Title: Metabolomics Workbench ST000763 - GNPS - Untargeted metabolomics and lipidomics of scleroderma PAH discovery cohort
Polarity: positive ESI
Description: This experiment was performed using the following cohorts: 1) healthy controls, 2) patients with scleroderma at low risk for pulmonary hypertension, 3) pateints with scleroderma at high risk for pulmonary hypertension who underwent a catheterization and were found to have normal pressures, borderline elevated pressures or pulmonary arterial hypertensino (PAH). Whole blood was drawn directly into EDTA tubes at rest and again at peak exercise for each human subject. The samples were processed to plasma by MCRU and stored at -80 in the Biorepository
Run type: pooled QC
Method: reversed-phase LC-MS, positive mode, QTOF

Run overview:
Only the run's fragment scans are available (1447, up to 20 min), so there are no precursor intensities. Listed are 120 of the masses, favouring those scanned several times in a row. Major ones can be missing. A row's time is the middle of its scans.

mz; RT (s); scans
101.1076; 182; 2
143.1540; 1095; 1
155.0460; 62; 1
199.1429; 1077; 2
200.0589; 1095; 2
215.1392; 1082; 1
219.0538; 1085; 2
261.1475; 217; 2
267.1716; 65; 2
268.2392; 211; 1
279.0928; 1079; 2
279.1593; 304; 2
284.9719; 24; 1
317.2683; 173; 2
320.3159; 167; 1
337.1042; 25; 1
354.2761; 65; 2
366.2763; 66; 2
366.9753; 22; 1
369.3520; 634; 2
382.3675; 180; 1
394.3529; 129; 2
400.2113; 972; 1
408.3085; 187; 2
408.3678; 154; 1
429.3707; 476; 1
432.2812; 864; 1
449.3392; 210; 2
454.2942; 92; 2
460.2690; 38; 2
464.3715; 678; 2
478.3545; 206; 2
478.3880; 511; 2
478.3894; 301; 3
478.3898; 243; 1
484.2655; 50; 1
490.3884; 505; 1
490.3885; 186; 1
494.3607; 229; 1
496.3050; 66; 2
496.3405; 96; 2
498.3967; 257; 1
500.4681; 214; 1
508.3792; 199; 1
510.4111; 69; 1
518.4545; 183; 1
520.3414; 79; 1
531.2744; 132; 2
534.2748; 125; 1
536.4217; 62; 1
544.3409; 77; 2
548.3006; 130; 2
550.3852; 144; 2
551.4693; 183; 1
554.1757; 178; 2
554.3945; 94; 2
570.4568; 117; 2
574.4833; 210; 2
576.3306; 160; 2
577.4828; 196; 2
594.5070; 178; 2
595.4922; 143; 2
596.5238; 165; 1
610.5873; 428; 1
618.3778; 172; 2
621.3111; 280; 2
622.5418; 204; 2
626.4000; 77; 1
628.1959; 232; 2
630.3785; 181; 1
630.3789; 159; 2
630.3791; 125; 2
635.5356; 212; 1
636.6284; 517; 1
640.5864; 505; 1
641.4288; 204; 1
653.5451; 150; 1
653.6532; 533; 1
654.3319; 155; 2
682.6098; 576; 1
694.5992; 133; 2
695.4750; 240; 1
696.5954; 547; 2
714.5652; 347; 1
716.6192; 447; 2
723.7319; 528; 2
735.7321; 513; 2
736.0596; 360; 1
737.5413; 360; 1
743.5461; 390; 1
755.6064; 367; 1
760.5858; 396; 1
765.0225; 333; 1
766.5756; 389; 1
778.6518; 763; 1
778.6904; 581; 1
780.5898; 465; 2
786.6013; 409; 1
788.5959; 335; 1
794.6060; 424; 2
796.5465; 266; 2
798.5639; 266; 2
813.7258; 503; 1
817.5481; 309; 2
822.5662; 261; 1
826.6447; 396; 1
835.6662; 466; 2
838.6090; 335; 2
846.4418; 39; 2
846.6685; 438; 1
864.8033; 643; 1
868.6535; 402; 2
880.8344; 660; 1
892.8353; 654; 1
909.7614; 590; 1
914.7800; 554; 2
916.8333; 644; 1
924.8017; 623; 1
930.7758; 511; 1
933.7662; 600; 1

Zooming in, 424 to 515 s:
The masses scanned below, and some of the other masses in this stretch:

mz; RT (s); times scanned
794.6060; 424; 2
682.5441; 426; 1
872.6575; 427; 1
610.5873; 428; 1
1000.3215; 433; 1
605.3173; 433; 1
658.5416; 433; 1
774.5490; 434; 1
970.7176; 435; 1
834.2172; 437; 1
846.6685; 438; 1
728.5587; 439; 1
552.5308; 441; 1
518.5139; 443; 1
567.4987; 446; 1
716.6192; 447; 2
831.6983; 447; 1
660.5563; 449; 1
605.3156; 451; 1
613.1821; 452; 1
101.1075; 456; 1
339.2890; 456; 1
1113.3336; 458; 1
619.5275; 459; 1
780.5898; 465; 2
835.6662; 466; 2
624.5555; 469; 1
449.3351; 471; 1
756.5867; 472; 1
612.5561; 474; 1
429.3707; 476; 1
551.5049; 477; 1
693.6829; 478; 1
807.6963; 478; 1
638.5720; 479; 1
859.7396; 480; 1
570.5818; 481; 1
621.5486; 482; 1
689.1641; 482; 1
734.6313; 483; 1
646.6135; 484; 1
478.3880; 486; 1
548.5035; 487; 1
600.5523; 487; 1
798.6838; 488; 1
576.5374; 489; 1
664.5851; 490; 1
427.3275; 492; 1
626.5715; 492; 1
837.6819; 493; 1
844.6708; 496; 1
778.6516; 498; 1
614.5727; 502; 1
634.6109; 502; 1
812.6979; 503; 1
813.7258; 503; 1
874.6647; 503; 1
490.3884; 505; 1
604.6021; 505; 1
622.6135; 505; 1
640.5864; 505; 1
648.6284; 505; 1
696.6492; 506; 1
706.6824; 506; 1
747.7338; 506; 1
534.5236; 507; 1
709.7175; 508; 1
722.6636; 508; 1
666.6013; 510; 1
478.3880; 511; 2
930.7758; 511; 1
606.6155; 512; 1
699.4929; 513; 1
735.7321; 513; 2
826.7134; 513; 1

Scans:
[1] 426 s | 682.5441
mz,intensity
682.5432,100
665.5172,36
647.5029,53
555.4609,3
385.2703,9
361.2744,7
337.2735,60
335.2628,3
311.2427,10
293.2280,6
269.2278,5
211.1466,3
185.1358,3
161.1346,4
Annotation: Best ion formula, uncertain: C43H72NO5+.
Fragment ions:
  269.2278: C20H29+
  293.2280: C22H29+
  337.2735: C21H37O3+
  361.2744: C23H37O3+
  555.4609: C40H59O+
  647.5029: C43H67O4+ loss of H2O + NH3
  665.5172: C43H69O5+ loss of NH3
  682.5432: C43H72NO5+ (precursor)

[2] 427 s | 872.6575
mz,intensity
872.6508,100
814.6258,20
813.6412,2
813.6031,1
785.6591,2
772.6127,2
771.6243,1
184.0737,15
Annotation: Level 3: PC O-44:8 | C52H90NO7P | [M+H]+.
Fragment ions:
  184.0737: C5H15NO4P+
  785.6591: C50H90O4P+ loss of C2HNO3
  814.6258: C50H87O6P+•
  872.6508: C52H91NO7P+ (precursor)

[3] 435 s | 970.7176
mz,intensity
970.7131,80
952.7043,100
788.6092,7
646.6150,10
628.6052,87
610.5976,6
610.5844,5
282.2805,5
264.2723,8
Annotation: [M+H]+ of C54H99NO13. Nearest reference: Hex2Cer 42:3;O2; the fit is partial. Belongs to dihexosylceramide.
Fragment ions:
  610.5976: C42H76NO+
  646.6150: C42H80NO3+
  970.7131: C54H100NO13+ (precursor)

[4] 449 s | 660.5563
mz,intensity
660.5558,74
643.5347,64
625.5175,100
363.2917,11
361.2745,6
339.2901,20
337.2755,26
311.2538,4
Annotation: Level 3: DG 38:5 | C41H70O5 | [M+NH4]+.
Fragment ions:
  337.2755: C21H37O3+
  339.2901: C21H39O3+
  361.2745: C23H37O3+
  363.2917: C23H39O3+
  625.5175: C41H69O4+ loss of H2O + NH3
  643.5347: C41H71O5+ loss of NH3
  660.5558: C41H74NO5+ (precursor)

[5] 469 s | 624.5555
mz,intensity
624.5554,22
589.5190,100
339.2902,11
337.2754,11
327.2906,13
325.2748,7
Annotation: Likely formula C38H70O5 ([M+NH4]+, ion C38H74NO5+). Confidence 0.98. Likely class: Glycerolipids.
Fragment ions:
  325.2748: C20H37O3+
  327.2906: C20H39O3+
  337.2754: C21H37O3+
  339.2902: C21H39O3+
  589.5190: C38H69O4+ loss of H2O + NH3
  624.5554: C38H74NO5+ (precursor)

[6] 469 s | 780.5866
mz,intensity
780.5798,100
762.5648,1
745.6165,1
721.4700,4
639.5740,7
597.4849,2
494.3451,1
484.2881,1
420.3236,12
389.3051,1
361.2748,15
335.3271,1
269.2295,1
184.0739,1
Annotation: Precursor ion composition C45H83NO7P+; no structure assigned.
Fragment ions:
  184.0739: C5H15NO4P+
  361.2748: C23H37O3+
  389.3051: C25H41O3+
  420.3236: C22H47NO4P+
  597.4849: C32H70O7P+
  639.5740: C43H75O3+

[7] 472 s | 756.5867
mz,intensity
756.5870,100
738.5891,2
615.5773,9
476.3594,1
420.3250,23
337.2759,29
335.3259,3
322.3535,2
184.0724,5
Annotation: Ion formula C43H83NO7P+; adduct and structure open. Confidence 1.00. Likely class: Glycerophospholipids.
Fragment ions:
  337.2759: C21H37O3+
  420.3250: C22H47NO4P+
  756.5870: C43H83NO7P+ (precursor)

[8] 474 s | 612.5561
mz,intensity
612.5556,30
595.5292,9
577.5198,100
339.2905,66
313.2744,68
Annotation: Level 3: DG 16:0_18:1 | C37H70O5 | [M+NH4]+.
Fragment ions:
  313.2744: C19H37O3+
  339.2905: C21H39O3+
  577.5198: C37H69O4+ loss of H2O + NH3
  595.5292: C37H71O5+ loss of NH3
  612.5556: C37H74NO5+ (precursor)

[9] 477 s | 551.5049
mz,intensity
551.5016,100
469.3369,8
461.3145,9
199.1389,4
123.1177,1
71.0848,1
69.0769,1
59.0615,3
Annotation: Best ion formula, uncertain: C35H67O4+. This scan alone may not settle the call.

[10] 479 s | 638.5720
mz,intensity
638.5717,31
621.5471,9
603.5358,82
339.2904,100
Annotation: Level 3: DG 18:1_18:1 | C39H72O5 | [M+NH4]+. Double-bond positions are not determined.
Fragment ions:
  339.2904: C21H39O3+
  603.5358: C39H71O4+ loss of H2O + NH3
  621.5471: C39H73O5+ loss of NH3
  638.5717: C39H76NO5+ (precursor)

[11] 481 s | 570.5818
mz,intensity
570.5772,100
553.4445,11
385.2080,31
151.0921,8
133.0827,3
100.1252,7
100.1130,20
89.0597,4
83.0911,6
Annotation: Small ions: 100.1130 C6H14N+, 89.0597 C4H9O2+.

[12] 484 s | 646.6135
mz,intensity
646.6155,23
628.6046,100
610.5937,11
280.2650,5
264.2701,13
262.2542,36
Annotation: Ion formula C42H80NO3+; adduct and structure open. Confidence 0.99. Likely class: Sphingolipids.
Fragment ions:
  262.2542: C18H32N+
  264.2701: C18H34N+
  280.2650: C18H34NO+
  610.5937: C42H76NO+ loss of 2 H2O
  628.6046: C42H78NO2+ loss of H2O
  646.6155: C42H80NO3+ (precursor)

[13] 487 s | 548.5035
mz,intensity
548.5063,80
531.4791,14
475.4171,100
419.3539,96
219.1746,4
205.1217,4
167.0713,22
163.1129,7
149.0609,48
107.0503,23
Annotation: Ion formula C35H66NO3+; adduct and structure open. Confidence 1.00. Likely class: Fatty Acyls.
Fragment ions:
  107.0503: C7H7O+
  149.0609: C9H9O2+
  163.1129: C11H15O+
  167.0713: C9H11O3+
  205.1217: C13H17O2+
  219.1746: C15H23O+
  419.3539: C27H47O3+
  475.4171: C31H55O3+ loss of C4H11N
  531.4791: C35H63O3+ loss of NH3
  548.5063: C35H66NO3+ (precursor)

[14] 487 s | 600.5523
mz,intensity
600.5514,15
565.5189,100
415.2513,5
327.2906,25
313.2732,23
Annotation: Best ion formula, uncertain: C36H74NO5+.
Fragment ions:
  313.2732: C19H37O3+
  327.2906: C20H39O3+
  565.5189: C36H69O4+ loss of H2O + NH3
  600.5514: C36H74NO5+ (precursor)

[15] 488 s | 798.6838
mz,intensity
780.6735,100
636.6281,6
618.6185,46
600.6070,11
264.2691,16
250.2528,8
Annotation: Likely formula C47H91NO8 ([M+H]+, ion C47H92NO8+). Confidence 1.00. Likely class: Sphingolipids.
Fragment ions:
  250.2528: C17H32N+
  264.2691: C18H34N+
  600.6070: C41H78NO+
  618.6185: C41H80NO2+
  636.6281: C41H82NO3+
  780.6735: C47H90NO7+ loss of H2O

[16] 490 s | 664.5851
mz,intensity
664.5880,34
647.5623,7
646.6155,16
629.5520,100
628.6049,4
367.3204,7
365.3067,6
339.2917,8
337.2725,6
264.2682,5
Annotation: Best ion formula, uncertain: C41H78NO5+.
Fragment ions:
  264.2682: C18H34N+
  337.2725: C21H37O3+
  339.2917: C21H39O3+
  365.3067: C23H41O3+
  367.3204: C23H43O3+
  629.5520: C41H73O4+ loss of H2O + NH3
  647.5623: C41H75O5+ loss of NH3
  664.5880: C41H78NO5+ (precursor)

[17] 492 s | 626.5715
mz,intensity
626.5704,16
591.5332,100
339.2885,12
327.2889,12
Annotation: Likely formula C38H72O5 ([M+NH4]+, ion C38H76NO5+). Confidence 0.99. Likely class: Glycerolipids.
Fragment ions:
  327.2889: C20H39O3+
  339.2885: C21H39O3+
  591.5332: C38H71O4+ loss of H2O + NH3
  626.5704: C38H76NO5+ (precursor)

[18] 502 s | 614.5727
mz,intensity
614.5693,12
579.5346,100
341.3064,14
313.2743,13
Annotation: Best ion formula, uncertain: C37H76NO5+.
Fragment ions:
  313.2743: C19H37O3+
  341.3064: C21H41O3+
  579.5346: C37H71O4+ loss of H2O + NH3
  614.5693: C37H76NO5+ (precursor)

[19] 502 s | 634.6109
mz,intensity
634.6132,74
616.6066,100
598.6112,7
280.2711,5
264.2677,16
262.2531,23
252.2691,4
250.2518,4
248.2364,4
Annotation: Likely formula C41H79NO3 ([M+H]+, ion C41H80NO3+). Confidence 0.96.
Fragment ions:
  248.2364: C17H30N+
  252.2691: C17H34N+
  262.2531: C18H32N+
  264.2677: C18H34N+
  616.6066: C41H78NO2+ loss of H2O
  634.6132: C41H80NO3+ (precursor)

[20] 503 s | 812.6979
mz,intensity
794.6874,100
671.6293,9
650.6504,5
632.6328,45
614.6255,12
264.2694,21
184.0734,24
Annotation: Likely formula C48H93NO8 ([M+H]+, ion C48H94NO8+). Confidence 1.00. Likely class: Sphingolipids.
Fragment ions:
  264.2694: C18H34N+
  614.6255: C42H80NO+
  632.6328: C42H82NO2+
  650.6504: C42H84NO3+
  794.6874: C48H92NO7+ loss of H2O

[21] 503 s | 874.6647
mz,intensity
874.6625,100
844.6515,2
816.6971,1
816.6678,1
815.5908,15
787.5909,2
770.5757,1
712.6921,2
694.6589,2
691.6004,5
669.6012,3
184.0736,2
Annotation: Best ion formula, uncertain: C50H94NNaO7P+. Confidence 0.52. Likely class: Glycerophospholipids.
Fragment ions:
  787.5909: C45H83NNaO6P+•
  815.5908: C47H85NaO7P+ loss of C3H9N
  874.6625: C50H94NNaO7P+ (precursor)

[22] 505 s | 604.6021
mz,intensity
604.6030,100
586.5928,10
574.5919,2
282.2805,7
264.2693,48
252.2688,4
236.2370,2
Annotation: Ion formula C40H78NO2+; adduct and structure open. Confidence 1.00.
Fragment ions:
  236.2370: C16H30N+
  252.2688: C17H34N+
  264.2693: C18H34N+
  282.2805: C18H36NO+
  574.5919: C39H76NO+ loss of CH2O
  586.5928: C40H76NO+ loss of H2O
  604.6030: C40H78NO2+ (precursor)

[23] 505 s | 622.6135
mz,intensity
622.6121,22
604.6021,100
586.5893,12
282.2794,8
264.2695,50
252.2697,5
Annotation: Cer 18:1;O2/22:0, C40H79NO3, [M+H]+; ceramide by its class-specific fragments.
Fragment ions:
  252.2697: C17H34N+
  264.2695: C18H34N+
  282.2794: C18H36NO+
  604.6021: C40H78NO2+ loss of H2O
  622.6121: C40H80NO3+ (precursor)

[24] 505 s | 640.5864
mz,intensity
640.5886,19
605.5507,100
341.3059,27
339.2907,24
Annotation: Likely formula C39H74O5 ([M+NH4]+, ion C39H78NO5+). Confidence 1.00. Likely class: Glycerolipids.
Fragment ions:
  339.2907: C21H39O3+
  341.3059: C21H41O3+
  605.5507: C39H73O4+ loss of H2O + NH3
  640.5886: C39H78NO5+ (precursor)

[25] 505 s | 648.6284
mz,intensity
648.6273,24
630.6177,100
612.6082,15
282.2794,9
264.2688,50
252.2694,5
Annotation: Lipid: Cer 18:1;O2/24:1 (C42H81NO3, [M+H]+).
Fragment ions:
  252.2694: C17H34N+
  264.2688: C18H34N+
  282.2794: C18H36NO+
  612.6082: C42H78NO+ loss of 2 H2O
  630.6177: C42H80NO2+ loss of H2O
  648.6273: C42H82NO3+ (precursor)

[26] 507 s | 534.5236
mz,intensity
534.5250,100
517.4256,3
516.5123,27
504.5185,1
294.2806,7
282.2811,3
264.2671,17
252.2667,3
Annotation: Level 3: Cer 18:1;O2/17:0 | C35H69NO3 | [M+H-H2O]+.
Fragment ions:
  282.2811: C18H36NO+
  294.2806: C19H36NO+
  504.5185: C34H66NO+ loss of CH2O
  516.5123: C35H66NO+ loss of H2O
  534.5250: C35H68NO2+ (precursor)

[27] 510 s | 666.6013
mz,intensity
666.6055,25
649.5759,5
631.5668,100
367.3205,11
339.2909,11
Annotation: Likely formula C41H76O5 ([M+NH4]+, ion C41H80NO5+). Confidence 0.99.
Fragment ions:
  339.2909: C21H39O3+
  367.3205: C23H43O3+
  631.5668: C41H75O4+ loss of H2O + NH3
  649.5759: C41H77O5+ loss of NH3
  666.6055: C41H80NO5+ (precursor)

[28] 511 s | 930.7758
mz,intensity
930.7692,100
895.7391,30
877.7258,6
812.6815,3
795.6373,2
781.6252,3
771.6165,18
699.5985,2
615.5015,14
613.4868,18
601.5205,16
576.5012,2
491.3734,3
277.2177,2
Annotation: Losses from the precursor: H2O + NH3 to 895.7391. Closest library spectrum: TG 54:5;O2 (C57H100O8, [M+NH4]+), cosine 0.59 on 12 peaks; too weak to name it.

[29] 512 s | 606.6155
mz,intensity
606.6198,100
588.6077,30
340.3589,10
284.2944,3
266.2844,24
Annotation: Ion formula C40H80NO2+; adduct and structure open. Confidence 1.00. Likely class: Sphingolipids.
Chance of each structure for C40H79NO2 [M+H]+:
  N-[(E,2S,3R)-3-hydroxyoctadec-4-en-2-yl]docosanamide, CCCCCCCCCCCCCC=CC(O)C(C)NC(=O)CCCCCCCCCCCCCCCCCCCCC (0.43)
  CCCCCCCCCCCCCC=CC(O)CCNC(=O)CCCCCCCCCCCCCCCCCCCCC (in silico) (0.03)
  CCCCCCCCCCCCCC=CCC(CO)NC(=O)CCCCCCCCCCCCCCCCCCCCC (in silico) (0.03)
  none of these (0.51)
Fragment ions:
  266.2844: C18H36N+
  284.2944: C18H38NO+
  340.3589: C22H46NO+
  588.6077: C40H78NO+ loss of H2O
  606.6198: C40H80NO2+ (precursor)

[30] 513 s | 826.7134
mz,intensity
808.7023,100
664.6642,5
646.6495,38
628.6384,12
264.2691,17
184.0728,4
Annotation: Likely formula C49H95NO8 ([M+H]+, ion C49H96NO8+). Confidence 0.99. Likely class: Sphingolipids.
Fragment ions:
  264.2691: C18H34N+
  628.6384: C43H82NO+
  646.6495: C43H84NO2+
  664.6642: C43H86NO3+
  808.7023: C49H94NO7+ loss of H2O

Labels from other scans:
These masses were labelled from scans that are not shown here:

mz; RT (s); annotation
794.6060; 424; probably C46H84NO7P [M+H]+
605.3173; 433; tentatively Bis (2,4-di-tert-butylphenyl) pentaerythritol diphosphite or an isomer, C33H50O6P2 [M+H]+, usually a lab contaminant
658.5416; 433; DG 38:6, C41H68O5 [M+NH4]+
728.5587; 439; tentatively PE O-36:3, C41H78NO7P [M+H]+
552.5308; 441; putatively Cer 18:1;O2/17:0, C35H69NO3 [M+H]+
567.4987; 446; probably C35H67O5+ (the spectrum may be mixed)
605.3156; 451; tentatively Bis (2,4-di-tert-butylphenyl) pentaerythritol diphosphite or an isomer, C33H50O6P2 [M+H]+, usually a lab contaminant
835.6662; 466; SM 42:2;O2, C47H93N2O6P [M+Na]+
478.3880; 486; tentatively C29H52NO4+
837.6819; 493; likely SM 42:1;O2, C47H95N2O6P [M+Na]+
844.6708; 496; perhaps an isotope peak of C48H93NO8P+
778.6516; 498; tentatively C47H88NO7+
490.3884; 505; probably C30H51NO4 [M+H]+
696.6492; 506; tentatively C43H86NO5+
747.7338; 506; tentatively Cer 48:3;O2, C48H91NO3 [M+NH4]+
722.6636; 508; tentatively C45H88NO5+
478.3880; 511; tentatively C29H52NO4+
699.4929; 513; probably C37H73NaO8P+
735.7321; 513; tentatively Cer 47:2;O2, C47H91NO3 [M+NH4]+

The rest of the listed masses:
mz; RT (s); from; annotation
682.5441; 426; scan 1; tentatively C43H72NO5+
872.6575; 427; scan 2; PC O-44:8, C52H90NO7P [M+H]+
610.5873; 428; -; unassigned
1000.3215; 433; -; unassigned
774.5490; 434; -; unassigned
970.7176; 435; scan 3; tentatively Hex2Cer 42:3;O2 or an isomer, C54H99NO13 [M+H]+
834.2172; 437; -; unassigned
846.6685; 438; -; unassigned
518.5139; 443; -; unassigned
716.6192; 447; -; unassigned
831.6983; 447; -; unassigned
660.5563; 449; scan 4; DG 38:5, C41H70O5 [M+NH4]+
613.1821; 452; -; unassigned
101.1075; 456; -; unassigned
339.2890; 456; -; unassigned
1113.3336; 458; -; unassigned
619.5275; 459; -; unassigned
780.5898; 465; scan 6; C45H83NO7P+
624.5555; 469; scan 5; probably C38H70O5 [M+NH4]+
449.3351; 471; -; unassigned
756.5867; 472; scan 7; C43H83NO7P+
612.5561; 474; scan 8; DG 16:0_18:1, C37H70O5 [M+NH4]+
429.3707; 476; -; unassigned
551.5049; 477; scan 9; tentatively C35H67O4+
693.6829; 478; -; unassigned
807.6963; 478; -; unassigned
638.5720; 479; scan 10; DG 18:1_18:1, C39H72O5 [M+NH4]+
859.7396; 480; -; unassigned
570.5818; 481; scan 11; unassigned
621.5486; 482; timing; probably [M+H]+ of the molecule that gives 638.5720 (DG 18:1_18:1)
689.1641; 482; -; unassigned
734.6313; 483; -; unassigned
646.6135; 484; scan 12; C42H80NO3+
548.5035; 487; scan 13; C35H66NO3+
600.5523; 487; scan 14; tentatively C36H74NO5+
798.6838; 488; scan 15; probably C47H91NO8 [M+H]+
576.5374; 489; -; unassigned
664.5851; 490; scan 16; tentatively C41H78NO5+
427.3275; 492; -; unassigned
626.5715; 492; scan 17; probably C38H72O5 [M+NH4]+
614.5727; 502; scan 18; tentatively C37H76NO5+
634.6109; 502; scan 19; probably C41H79NO3 [M+H]+
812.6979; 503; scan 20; probably C48H93NO8 [M+H]+
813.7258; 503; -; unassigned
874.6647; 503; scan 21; tentatively C50H94NNaO7P+
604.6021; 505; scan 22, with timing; probably [M+H-H2O]+ of the molecule that gives 622.6135 (Cer 18:1;O2/22:0)
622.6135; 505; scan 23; Cer 18:1;O2/22:0, C40H79NO3 [M+H]+
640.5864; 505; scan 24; probably C39H74O5 [M+NH4]+
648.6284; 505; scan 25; Cer 18:1;O2/24:1, C42H81NO3 [M+H]+
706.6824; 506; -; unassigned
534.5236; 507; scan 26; Cer 18:1;O2/17:0, C35H69NO3 [M+H-H2O]+
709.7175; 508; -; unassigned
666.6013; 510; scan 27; probably C41H76O5 [M+NH4]+
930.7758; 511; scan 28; unassigned
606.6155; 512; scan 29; C40H80NO2+
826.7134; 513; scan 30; probably C49H95NO8 [M+H]+

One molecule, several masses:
- At 479 s, 2 masses probably come from one molecule, DG 18:1_18:1 (C39H72O5): 638.5720 [M+NH4]+ and 621.5486 [M+H]+.
- At 505 s, 2 masses probably come from one molecule, Cer 18:1;O2/22:0 (C40H79NO3): 622.6135 [M+H]+ and 604.6021 [M+H-H2O]+.